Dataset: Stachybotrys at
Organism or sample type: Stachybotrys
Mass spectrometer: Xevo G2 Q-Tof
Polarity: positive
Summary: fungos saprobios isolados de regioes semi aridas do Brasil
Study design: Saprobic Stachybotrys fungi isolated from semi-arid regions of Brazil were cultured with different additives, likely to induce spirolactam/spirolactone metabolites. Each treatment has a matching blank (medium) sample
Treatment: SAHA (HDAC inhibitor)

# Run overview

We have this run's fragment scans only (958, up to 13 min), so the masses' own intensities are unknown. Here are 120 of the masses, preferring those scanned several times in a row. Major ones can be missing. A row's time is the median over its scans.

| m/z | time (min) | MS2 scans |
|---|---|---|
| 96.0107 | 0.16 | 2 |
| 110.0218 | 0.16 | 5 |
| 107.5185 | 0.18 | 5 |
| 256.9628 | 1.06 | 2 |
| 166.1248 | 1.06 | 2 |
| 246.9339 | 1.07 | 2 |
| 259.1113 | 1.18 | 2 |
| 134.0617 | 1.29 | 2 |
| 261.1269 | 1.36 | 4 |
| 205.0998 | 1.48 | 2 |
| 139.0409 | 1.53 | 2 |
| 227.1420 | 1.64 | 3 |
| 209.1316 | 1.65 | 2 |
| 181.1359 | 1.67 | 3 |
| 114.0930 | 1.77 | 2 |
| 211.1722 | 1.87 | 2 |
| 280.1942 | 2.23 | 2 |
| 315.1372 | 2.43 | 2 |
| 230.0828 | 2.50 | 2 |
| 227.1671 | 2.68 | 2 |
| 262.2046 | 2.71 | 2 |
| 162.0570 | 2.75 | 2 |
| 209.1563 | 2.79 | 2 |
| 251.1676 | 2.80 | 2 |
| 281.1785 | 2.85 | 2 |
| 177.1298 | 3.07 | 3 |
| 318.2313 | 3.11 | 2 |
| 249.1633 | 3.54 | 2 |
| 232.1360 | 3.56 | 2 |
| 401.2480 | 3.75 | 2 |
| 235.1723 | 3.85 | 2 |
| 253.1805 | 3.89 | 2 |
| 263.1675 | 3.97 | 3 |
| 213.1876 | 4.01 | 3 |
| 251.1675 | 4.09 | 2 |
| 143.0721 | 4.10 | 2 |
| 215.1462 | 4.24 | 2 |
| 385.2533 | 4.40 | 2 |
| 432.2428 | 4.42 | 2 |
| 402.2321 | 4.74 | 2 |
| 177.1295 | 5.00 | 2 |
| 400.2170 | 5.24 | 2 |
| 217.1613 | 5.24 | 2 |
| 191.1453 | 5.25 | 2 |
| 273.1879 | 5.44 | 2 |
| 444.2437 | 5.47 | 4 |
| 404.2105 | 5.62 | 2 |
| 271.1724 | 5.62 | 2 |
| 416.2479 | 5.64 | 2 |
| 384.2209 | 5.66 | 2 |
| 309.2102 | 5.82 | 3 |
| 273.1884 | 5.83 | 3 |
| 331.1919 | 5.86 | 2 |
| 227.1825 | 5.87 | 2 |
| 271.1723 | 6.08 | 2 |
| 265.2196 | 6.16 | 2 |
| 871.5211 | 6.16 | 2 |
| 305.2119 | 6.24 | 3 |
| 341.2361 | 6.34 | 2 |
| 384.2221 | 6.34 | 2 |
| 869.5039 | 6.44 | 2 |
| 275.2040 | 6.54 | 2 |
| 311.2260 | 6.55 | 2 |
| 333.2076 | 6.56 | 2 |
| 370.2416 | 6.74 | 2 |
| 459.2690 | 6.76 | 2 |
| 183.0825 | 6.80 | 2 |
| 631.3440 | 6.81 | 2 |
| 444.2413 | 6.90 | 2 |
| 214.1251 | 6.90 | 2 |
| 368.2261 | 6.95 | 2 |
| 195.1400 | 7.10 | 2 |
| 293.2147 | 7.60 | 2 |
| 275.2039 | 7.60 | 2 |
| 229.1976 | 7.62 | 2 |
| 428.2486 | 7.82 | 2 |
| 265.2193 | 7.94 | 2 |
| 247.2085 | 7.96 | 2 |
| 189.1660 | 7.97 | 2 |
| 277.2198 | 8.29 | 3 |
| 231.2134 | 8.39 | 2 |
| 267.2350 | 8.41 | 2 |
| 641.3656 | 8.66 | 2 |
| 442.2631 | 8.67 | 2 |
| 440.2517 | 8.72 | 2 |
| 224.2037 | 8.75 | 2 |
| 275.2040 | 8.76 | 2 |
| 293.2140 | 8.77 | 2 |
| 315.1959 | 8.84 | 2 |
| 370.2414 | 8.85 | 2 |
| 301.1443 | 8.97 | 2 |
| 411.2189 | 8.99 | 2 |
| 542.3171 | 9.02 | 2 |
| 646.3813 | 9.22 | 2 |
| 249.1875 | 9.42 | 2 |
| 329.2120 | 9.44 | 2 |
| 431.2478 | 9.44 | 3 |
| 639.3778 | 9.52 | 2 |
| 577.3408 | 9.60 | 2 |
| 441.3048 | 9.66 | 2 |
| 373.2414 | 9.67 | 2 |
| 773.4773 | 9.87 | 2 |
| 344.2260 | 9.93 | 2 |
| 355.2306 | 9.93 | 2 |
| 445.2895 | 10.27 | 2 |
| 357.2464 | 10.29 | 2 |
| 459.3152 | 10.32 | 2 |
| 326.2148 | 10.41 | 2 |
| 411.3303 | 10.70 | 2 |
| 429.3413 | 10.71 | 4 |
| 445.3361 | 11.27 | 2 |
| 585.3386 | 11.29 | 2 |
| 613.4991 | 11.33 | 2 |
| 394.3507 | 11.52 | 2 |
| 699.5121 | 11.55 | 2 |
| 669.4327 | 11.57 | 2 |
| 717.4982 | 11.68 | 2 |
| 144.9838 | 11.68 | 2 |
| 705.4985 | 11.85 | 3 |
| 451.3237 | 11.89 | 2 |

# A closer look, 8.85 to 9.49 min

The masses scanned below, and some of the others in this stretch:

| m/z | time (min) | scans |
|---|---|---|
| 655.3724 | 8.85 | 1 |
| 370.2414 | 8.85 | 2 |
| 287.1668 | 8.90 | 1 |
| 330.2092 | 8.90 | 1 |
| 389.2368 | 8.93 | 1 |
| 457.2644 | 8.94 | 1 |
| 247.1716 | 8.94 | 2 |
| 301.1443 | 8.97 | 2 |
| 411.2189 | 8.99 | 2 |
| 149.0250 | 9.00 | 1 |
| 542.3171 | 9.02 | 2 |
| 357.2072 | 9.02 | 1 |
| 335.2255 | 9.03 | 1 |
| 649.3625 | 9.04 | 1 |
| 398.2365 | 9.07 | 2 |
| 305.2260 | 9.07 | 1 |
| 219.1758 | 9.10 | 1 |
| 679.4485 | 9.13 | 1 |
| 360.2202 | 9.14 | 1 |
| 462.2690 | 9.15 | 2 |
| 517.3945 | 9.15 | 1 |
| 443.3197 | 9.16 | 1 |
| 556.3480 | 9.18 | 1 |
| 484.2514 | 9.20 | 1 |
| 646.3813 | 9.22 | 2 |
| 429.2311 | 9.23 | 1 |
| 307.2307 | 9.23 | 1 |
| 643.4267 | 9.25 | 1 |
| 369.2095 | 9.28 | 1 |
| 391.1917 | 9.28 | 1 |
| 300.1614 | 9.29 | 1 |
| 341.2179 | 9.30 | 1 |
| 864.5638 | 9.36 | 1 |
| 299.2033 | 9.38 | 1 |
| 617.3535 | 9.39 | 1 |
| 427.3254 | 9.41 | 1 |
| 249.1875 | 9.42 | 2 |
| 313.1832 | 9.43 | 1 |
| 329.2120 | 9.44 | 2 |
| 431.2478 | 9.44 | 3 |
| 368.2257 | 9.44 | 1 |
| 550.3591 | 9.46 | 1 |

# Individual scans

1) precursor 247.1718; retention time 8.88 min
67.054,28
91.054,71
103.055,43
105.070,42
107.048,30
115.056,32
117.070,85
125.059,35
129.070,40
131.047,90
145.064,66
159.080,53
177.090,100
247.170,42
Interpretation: Composition C16H23O2+; not identified further.
Annotated peaks: 67.054 = C5H7+; 91.054 = C7H7+; 103.055 = C8H7+; 105.070 = C8H9+; 107.048 = C7H7O+; 117.070 = C9H9+; 125.059 = C7H9O2+; 129.070 = C10H9+; 145.064 = C10H9O+; 159.080 = C11H11O+; 177.090 = C11H13O2+; 247.170 = C16H23O2+ (precursor)

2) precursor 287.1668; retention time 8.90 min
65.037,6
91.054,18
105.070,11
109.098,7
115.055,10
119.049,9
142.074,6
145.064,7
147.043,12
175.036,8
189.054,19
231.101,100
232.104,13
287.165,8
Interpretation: Composition C18H23O3+; not identified further.
Annotated peaks: 91.054 = C7H7+; 105.070 = C8H9+; 115.055 = C9H7+; 119.049 = C8H7O+; 145.064 = C10H9O+; 147.043 = C9H7O2+; 189.054 = C11H9O3+; 231.101 = C14H15O3+; 287.165 = C18H23O3+ (precursor)

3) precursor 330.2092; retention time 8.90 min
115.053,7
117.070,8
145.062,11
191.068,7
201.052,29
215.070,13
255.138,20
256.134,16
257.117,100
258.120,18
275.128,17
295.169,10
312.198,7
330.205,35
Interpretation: C20H28NO3+; most likely C20H27NO3 as [M+H]+. No structure assigned.
Annotated peaks: 115.053 = C9H7+; 117.070 = C9H9+; 215.070 = C13H11O3+; 255.138 = C17H19O2+; 256.134 = C16H18NO2+; 257.117 = C16H17O3+; 295.169 = C20H23O2+; 330.205 = C20H28NO3+ (precursor)

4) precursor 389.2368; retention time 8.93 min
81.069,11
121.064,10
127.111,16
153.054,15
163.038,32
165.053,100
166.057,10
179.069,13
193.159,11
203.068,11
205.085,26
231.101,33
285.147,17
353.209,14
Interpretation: C23H33O5+; most likely C23H32O5 as [M+H]+. No structure assigned.
Annotated peaks: 81.069 = C6H9+; 121.064 = C8H9O+; 127.111 = C8H15O+; 153.054 = C8H9O3+; 163.038 = C9H7O3+; 165.053 = C9H9O3+; 179.069 = C10H11O3+; 193.159 = C13H21O+; 205.085 = C12H13O3+; 231.101 = C14H15O3+; 285.147 = C18H21O3+; 353.209 = C23H29O3+

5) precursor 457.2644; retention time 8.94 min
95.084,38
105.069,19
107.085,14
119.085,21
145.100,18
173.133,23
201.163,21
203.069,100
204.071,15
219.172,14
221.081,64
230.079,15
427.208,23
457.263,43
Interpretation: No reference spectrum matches. Candidate ion formulas, none certain: C27H37O6+, score 0.38; C28H33N4O2+, score 0.12. By mass alone: 173.133 C13H17+, 119.085 C9H11+, 107.085 C8H11+.

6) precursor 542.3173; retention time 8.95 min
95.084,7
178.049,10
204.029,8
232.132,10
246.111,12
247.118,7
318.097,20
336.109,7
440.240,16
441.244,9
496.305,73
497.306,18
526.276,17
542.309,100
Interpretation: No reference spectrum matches. Candidate ion formulas, none certain: C31H44NO7+, score 0.39. Precursor loses CH2O2 to 496.305.

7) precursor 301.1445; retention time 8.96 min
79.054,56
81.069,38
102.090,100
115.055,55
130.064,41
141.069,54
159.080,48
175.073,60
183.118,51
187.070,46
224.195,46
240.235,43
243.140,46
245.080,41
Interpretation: Ion formula probably C16H22NaO4+. This scan alone may not settle the call.

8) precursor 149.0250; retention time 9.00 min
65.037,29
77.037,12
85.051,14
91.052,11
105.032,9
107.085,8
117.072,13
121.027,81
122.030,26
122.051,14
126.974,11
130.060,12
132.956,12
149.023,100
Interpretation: Composition C8H5O3+; not identified further.

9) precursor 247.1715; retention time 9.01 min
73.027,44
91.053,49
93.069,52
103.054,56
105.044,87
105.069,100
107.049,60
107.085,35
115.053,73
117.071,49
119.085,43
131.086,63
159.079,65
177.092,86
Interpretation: Composition C16H23O2+; not identified further.
Annotated peaks: 91.053 = C7H7+; 93.069 = C7H9+; 103.054 = C8H7+; 105.069 = C8H9+; 107.049 = C7H7O+; 107.085 = C8H11+; 115.053 = C9H7+; 117.071 = C9H9+; 119.085 = C9H11+; 131.086 = C10H11+; 159.079 = C11H11O+

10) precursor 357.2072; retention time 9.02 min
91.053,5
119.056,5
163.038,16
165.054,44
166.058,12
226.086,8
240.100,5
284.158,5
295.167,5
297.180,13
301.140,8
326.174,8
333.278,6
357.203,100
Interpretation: Ion formula probably C20H30NaO4+.
Annotated peaks: 163.038 = C9H7O3+; 165.054 = C9H9O3+; 297.180 = C18H26NaO2+; 301.140 = C16H22NaO4+; 357.203 = C20H30NaO4+ (precursor)

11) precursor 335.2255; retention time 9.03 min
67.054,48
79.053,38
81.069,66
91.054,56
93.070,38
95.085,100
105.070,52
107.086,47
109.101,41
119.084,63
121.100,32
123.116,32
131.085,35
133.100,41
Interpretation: Level 4: C20H31O4+.
Annotated peaks: 67.054 = C5H7+; 79.053 = C6H7+; 81.069 = C6H9+; 91.054 = C7H7+; 93.070 = C7H9+; 95.085 = C7H11+; 105.070 = C8H9+; 107.086 = C8H11+; 109.101 = C8H13+; 119.084 = C9H11+; 123.116 = C9H15+; 131.085 = C10H11+

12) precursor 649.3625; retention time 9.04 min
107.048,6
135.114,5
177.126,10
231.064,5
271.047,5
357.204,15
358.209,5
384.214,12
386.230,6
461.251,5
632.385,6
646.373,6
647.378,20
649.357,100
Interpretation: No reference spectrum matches. Formula: undetermined.

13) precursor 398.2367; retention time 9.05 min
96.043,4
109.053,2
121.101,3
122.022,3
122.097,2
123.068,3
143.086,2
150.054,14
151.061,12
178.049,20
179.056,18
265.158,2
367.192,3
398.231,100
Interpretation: C24H32NO4+; most likely C24H31NO4 as [M+H]+. No structure assigned.
Annotated peaks: 109.053 = C6H7NO+•; 122.022 = C6H4NO2+; 122.097 = C8H12N+; 123.068 = C7H9NO+•; 150.054 = C8H8NO2+; 178.049 = C9H8NO3+; 179.056 = C9H9NO3+•; 265.158 = C19H21O+; 367.192 = C23H27O4+; 398.231 = C24H32NO4+ (precursor)

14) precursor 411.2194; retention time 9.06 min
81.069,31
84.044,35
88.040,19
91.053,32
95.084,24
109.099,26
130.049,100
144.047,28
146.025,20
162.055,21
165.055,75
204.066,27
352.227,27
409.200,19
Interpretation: Comes out with scan 4, and the two masses fit one molecule, C23H32O5, as [M+H]+ there and [M+Na]+ here. From this scan alone: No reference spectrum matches. Formula: undetermined. By mass alone: 130.049 C5H8NO3+, 84.044 C4H6NO+, 81.069 C6H9+. Often a marker: 84.044 (glutamate or glutamine fragment); isomers are possible.

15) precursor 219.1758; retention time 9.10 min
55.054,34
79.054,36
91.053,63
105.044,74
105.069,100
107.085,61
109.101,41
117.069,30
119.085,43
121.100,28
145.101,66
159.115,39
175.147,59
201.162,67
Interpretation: Composition C15H23O+; not identified further.
Annotated peaks: 55.054 = C4H7+; 79.054 = C6H7+; 91.053 = C7H7+; 105.069 = C8H9+; 107.085 = C8H11+; 109.101 = C8H13+; 117.069 = C9H9+; 119.085 = C9H11+; 145.101 = C11H13+; 159.115 = C12H15+; 175.147 = C13H19+; 201.162 = C15H21+

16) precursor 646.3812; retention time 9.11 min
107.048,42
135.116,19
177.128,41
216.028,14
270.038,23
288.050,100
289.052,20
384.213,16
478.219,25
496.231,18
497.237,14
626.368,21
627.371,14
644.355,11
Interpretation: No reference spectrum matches. Formula: undetermined. Precursor loses HF to 626.368. By mass alone: 135.116 C10H15+.

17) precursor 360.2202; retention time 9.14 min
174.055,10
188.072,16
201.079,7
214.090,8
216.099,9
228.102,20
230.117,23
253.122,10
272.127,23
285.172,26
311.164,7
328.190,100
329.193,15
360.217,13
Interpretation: Ion formula probably C21H30NO4+.
Annotated peaks: 174.055 = C10H8NO2+; 228.102 = C14H14NO2+; 230.117 = C14H16NO2+; 272.127 = C16H18NO3+; 285.172 = C18H23NO2+•; 311.164 = C20H23O3+; 328.190 = C20H26NO3+; 360.217 = C21H30NO4+ (precursor)

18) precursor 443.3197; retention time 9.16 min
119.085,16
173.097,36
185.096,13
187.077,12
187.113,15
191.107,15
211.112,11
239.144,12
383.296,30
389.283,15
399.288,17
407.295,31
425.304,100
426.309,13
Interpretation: C28H43O4+; most likely C28H42O4 as [M+H]+. No structure assigned.
Annotated peaks: 119.085 = C9H11+; 185.096 = C13H13O+; 191.107 = C12H15O2+; 211.112 = C15H15O+; 239.144 = C17H19O+; 383.296 = C26H39O2+; 389.283 = C28H37O+; 399.288 = C26H39O3+; 407.295 = C28H39O2+; 425.304 = C28H41O3+

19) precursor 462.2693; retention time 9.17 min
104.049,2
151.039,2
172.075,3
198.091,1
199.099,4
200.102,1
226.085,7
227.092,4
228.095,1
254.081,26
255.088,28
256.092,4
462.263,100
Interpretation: Ion formula probably C29H36NO4+.
Annotated peaks: 104.049 = C7H6N+; 151.039 = C8H7O3+; 172.075 = C11H10NO+; 199.099 = C13H13NO+•; 226.085 = C14H12NO2+; 227.092 = C14H13NO2+•; 254.081 = C15H12NO3+; 255.088 = C15H13NO3+•; 462.263 = C29H36NO4+ (precursor)
Chance of each structure for C29H35NO4 [M+H]+: CC1CCC2C(C)(C)C(O)CCC2(C)C12Cc1c(O)cc3c(c1O2)CN(c1ccccc1)C3=O (in silico), p=12%; something else, p=88%

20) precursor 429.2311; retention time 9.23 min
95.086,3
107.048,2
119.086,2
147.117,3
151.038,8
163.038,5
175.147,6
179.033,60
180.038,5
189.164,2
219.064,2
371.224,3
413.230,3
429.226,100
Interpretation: C25H33O6+; most likely C25H32O6 as [M+H]+. No structure assigned.
Annotated peaks: 95.086 = C7H11+; 147.117 = C11H15+; 151.038 = C8H7O3+; 163.038 = C9H7O3+; 175.147 = C13H19+; 179.033 = C9H7O4+; 189.164 = C14H21+; 429.226 = C25H33O6+ (precursor)
Chance of each structure for C25H32O6 [M+H]+: CC(=O)OC1CCC2(C)C(CCC(C)C23Cc2c(O)cc(C=O)c(C=O)c2O3)C1(C)C, p=12%; Kampanol A, CC(=O)OC1CCC2(C)C3Cc4c(O)cc5c(c4OC3(C)CCC2C1(C)C)COC5=O, p=5%; CC(=O)OC1CCC2(C)C3Cc4c(O)cc(C=O)c(C=O)c4OC3(C)CCC2C1(C)C, p=4%; CC(=O)OC1CCC2(C)C(CCC(C)C23Cc2c(O)cc4c(c2O3)COC4=O)C1(C)C, p=4%; something else, p=75%

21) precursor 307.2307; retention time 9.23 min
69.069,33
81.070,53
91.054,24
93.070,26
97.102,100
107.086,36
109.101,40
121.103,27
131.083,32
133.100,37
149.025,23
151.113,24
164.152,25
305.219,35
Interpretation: C19H31O3+; most likely C19H30O3 as [M+H]+. No structure assigned.

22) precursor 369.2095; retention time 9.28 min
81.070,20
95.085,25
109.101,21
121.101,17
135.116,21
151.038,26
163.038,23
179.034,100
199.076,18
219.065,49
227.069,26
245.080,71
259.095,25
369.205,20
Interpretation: Composition C23H29O4+; not identified further.
Annotated peaks: 81.070 = C6H9+; 95.085 = C7H11+; 109.101 = C8H13+; 135.116 = C10H15+; 151.038 = C8H7O3+; 163.038 = C9H7O3+; 179.034 = C9H7O4+; 199.076 = C13H11O2+; 219.065 = C12H11O4+; 227.069 = C14H11O3+; 245.080 = C14H13O4+; 259.095 = C15H15O4+; 369.205 = C23H29O4+ (precursor)

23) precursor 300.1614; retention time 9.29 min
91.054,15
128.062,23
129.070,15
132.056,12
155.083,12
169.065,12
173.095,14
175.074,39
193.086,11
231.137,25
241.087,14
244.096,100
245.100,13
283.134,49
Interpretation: Ion formula probably C18H22NO3+.
Annotated peaks: 91.054 = C7H7+; 128.062 = C10H8+•; 129.070 = C10H9+; 132.056 = C9H8O+•; 169.065 = C12H9O+; 173.095 = C12H13O+; 175.074 = C11H11O2+; 193.086 = C11H13O3+; 231.137 = C15H19O2+; 241.087 = C15H13O3+; 244.096 = C14H14NO3+; 283.134 = C18H19O3+

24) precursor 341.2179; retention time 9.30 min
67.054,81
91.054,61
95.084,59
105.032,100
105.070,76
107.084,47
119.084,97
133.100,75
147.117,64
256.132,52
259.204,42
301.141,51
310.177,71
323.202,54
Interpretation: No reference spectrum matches. Formula: undetermined. Precursor loses H2O to 323.202. By mass alone: 105.070 C8H9+, 91.054 C7H7+, 67.054 C5H7+. Often a marker: 91.054 (benzyl or tropylium); isomers are possible.

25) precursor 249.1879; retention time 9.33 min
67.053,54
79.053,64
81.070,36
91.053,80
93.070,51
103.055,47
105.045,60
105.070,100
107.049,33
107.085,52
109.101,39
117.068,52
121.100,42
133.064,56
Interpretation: Composition C16H25O2+; not identified further.
Annotated peaks: 67.053 = C5H7+; 79.053 = C6H7+; 81.070 = C6H9+; 91.053 = C7H7+; 93.070 = C7H9+; 103.055 = C8H7+; 105.070 = C8H9+; 107.049 = C7H7O+; 107.085 = C8H11+; 109.101 = C8H13+; 133.064 = C9H9O+

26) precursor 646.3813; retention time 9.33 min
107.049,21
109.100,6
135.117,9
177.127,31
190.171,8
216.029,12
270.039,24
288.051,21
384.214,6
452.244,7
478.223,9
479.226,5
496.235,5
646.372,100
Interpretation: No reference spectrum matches. Formula: undetermined. By mass alone: 135.117 C10H15+, 109.100 C8H13+.

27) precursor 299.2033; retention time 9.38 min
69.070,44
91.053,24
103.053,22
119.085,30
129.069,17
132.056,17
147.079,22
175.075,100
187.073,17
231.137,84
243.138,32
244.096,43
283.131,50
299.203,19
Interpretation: Composition C20H27O2+; not identified further.
Annotated peaks: 69.070 = C5H9+; 91.053 = C7H7+; 103.053 = C8H7+; 119.085 = C9H11+; 129.069 = C10H9+; 132.056 = C9H8O+•; 147.079 = C10H11O+; 175.075 = C11H11O2+; 231.137 = C15H19O2+; 243.138 = C16H19O2+; 299.203 = C20H27O2+ (precursor)

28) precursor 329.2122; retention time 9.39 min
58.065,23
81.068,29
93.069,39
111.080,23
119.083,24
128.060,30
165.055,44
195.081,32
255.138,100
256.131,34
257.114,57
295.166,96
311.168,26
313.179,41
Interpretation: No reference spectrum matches. Formula: undetermined. By mass alone: 58.065 C3H8N+.

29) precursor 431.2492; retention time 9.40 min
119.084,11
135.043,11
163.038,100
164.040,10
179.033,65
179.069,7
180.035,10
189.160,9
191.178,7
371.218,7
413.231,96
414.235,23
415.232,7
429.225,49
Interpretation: [M+H]+ of C25H34O6; probably Stachybotrysin B, CC(=O)OC1CCC2(C)C(CCC(C)C23Cc2c(O)cc(CO)c(C=O)c2O3)C1(C)C or a near isomer.
Annotated peaks: 119.084 = C9H11+; 135.043 = C8H7O2+; 163.038 = C9H7O3+; 179.033 = C9H7O4+; 179.069 = C10H11O3+; 191.178 = C14H23+; 371.218 = C23H31O4+; 413.231 = C25H33O5+
Chance of each structure for C25H34O6 [M+H]+: Stachybotrysin B, CC(=O)OC1CCC2(C)C(CCC(C)C23Cc2c(O)cc(CO)c(C=O)c2O3)C1(C)C, p=24%; Myrothecisin C, CC(=O)OC1CC=C2C(CCC(C)C2(C)Cc2c(O)cc(CO)c(C=O)c2O)C1(C)C, p=6%; Hongoquercin B, CC(=O)OC1CCC2(C)C3Cc4c(cc(C)c(C(=O)O)c4O)OC3(C)CCC2C1(C)C, p=4%; CC(=O)OC1CCC2(C)C(CCC(C)C23Cc2c(cc(CO)c(C=O)c2O)O3)C1(C)C (in silico), p=3%; something else, p=63%

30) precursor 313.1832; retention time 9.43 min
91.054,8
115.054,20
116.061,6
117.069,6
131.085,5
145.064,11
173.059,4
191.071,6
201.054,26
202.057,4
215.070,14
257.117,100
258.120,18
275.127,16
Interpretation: Composition C20H25O3+; not identified further.
Annotated peaks: 91.054 = C7H7+; 115.054 = C9H7+; 117.069 = C9H9+; 131.085 = C10H11+; 145.064 = C10H9O+; 191.071 = C11H11O3+; 201.054 = C12H9O3+; 215.070 = C13H11O3+; 257.117 = C16H17O3+

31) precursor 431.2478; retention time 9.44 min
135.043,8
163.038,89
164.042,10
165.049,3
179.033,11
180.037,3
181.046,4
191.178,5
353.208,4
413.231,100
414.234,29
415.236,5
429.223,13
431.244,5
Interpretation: [M+H]+ of C25H34O6; probably Stachybotrysin B, CC(=O)OC1CCC2(C)C(CCC(C)C23Cc2c(O)cc(CO)c(C=O)c2O3)C1(C)C or a near isomer.
Annotated peaks: 135.043 = C8H7O2+; 163.038 = C9H7O3+; 179.033 = C9H7O4+; 191.178 = C14H23+; 413.231 = C25H33O5+; 431.244 = C25H35O6+ (precursor)
Chance of each structure for C25H34O6 [M+H]+: Stachybotrysin B, CC(=O)OC1CCC2(C)C(CCC(C)C23Cc2c(O)cc(CO)c(C=O)c2O3)C1(C)C, p=25%; Myrothecisin C, CC(=O)OC1CC=C2C(CCC(C)C2(C)Cc2c(O)cc(CO)c(C=O)c2O)C1(C)C, p=6%; Hongoquercin B, CC(=O)OC1CCC2(C)C3Cc4c(cc(C)c(C(=O)O)c4O)OC3(C)CCC2C1(C)C, p=4%; CC(=O)OC1CCC2(C)C(CCC(C)C23Cc2c(cc(CO)c(C=O)c2O)O3)C1(C)C (in silico), p=3%; something else, p=62%

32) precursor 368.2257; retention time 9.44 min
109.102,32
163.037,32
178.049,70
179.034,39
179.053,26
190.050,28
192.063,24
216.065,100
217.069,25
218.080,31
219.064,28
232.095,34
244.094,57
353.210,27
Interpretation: Composition C23H30NO3+; not identified further.
Annotated peaks: 109.102 = C8H13+; 178.049 = C9H8NO3+; 190.050 = C10H8NO3+; 216.065 = C12H10NO3+; 218.080 = C12H12NO3+; 232.095 = C13H14NO3+

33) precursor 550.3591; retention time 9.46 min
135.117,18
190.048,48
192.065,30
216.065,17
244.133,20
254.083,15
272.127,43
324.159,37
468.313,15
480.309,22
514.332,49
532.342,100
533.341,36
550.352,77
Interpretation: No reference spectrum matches. Formula: undetermined. Precursor loses H2O to 532.342, 2 H2O to 514.332. By mass alone: 135.117 C10H15+.

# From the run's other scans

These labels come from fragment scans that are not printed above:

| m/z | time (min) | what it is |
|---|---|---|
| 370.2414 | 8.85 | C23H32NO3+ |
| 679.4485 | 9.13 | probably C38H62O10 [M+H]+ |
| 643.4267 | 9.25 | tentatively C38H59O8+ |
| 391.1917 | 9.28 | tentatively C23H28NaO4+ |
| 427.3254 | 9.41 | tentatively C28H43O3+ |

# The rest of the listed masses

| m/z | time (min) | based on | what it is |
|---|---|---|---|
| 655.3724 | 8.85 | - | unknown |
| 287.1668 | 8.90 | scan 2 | C18H23O3+ |
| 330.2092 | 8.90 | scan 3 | probably C20H27NO3 [M+H]+ |
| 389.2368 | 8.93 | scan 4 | probably C23H32O5 [M+H]+ |
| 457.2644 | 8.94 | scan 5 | unknown |
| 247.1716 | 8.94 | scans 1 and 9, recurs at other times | C16H23O2+ (perhaps background, or a peak's tail) |
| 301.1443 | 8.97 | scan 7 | tentatively C16H22NaO4+ |
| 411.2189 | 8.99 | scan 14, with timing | probably [M+Na]+ of the molecule that gives 389.2368 (C23H32O5) |
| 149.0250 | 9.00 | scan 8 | probably C8H5O3+ |
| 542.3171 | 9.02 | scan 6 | unknown |
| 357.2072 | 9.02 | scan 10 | tentatively C20H30NaO4+ |
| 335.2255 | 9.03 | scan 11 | C20H31O4+ |
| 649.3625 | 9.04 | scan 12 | unknown |
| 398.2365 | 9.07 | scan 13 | probably C24H31NO4 [M+H]+ |
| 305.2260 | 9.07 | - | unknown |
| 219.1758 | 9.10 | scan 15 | C15H23O+ |
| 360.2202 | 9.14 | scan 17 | tentatively C21H30NO4+ |
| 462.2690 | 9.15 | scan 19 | tentatively C29H36NO4+ |
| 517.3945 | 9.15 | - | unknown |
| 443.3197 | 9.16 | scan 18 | probably C28H42O4 [M+H]+ |
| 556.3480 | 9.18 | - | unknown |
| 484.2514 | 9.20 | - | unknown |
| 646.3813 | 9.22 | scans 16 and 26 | unknown |
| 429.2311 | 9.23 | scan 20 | probably C25H32O6 [M+H]+ |
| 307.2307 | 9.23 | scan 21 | probably C19H30O3 [M+H]+ |
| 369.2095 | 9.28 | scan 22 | C23H29O4+ |
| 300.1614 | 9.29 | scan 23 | tentatively C18H22NO3+ |
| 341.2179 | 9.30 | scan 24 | unknown |
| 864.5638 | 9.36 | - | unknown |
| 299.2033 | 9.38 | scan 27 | C20H27O2+ |
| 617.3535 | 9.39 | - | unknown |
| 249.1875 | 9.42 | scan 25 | C16H25O2+ |
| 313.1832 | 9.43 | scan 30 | C20H25O3+ |
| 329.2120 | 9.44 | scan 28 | unknown |
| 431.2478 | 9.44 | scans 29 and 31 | likely Stachybotrysin B or an isomer, C25H34O6 [M+H]+ |
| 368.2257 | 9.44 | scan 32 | C23H30NO3+ |
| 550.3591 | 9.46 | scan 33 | unknown |

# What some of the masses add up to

- At 8.93 min, 2 masses probably come from one molecule, C23H32O5: 389.2368 [M+H]+ and 411.2189 [M+Na]+.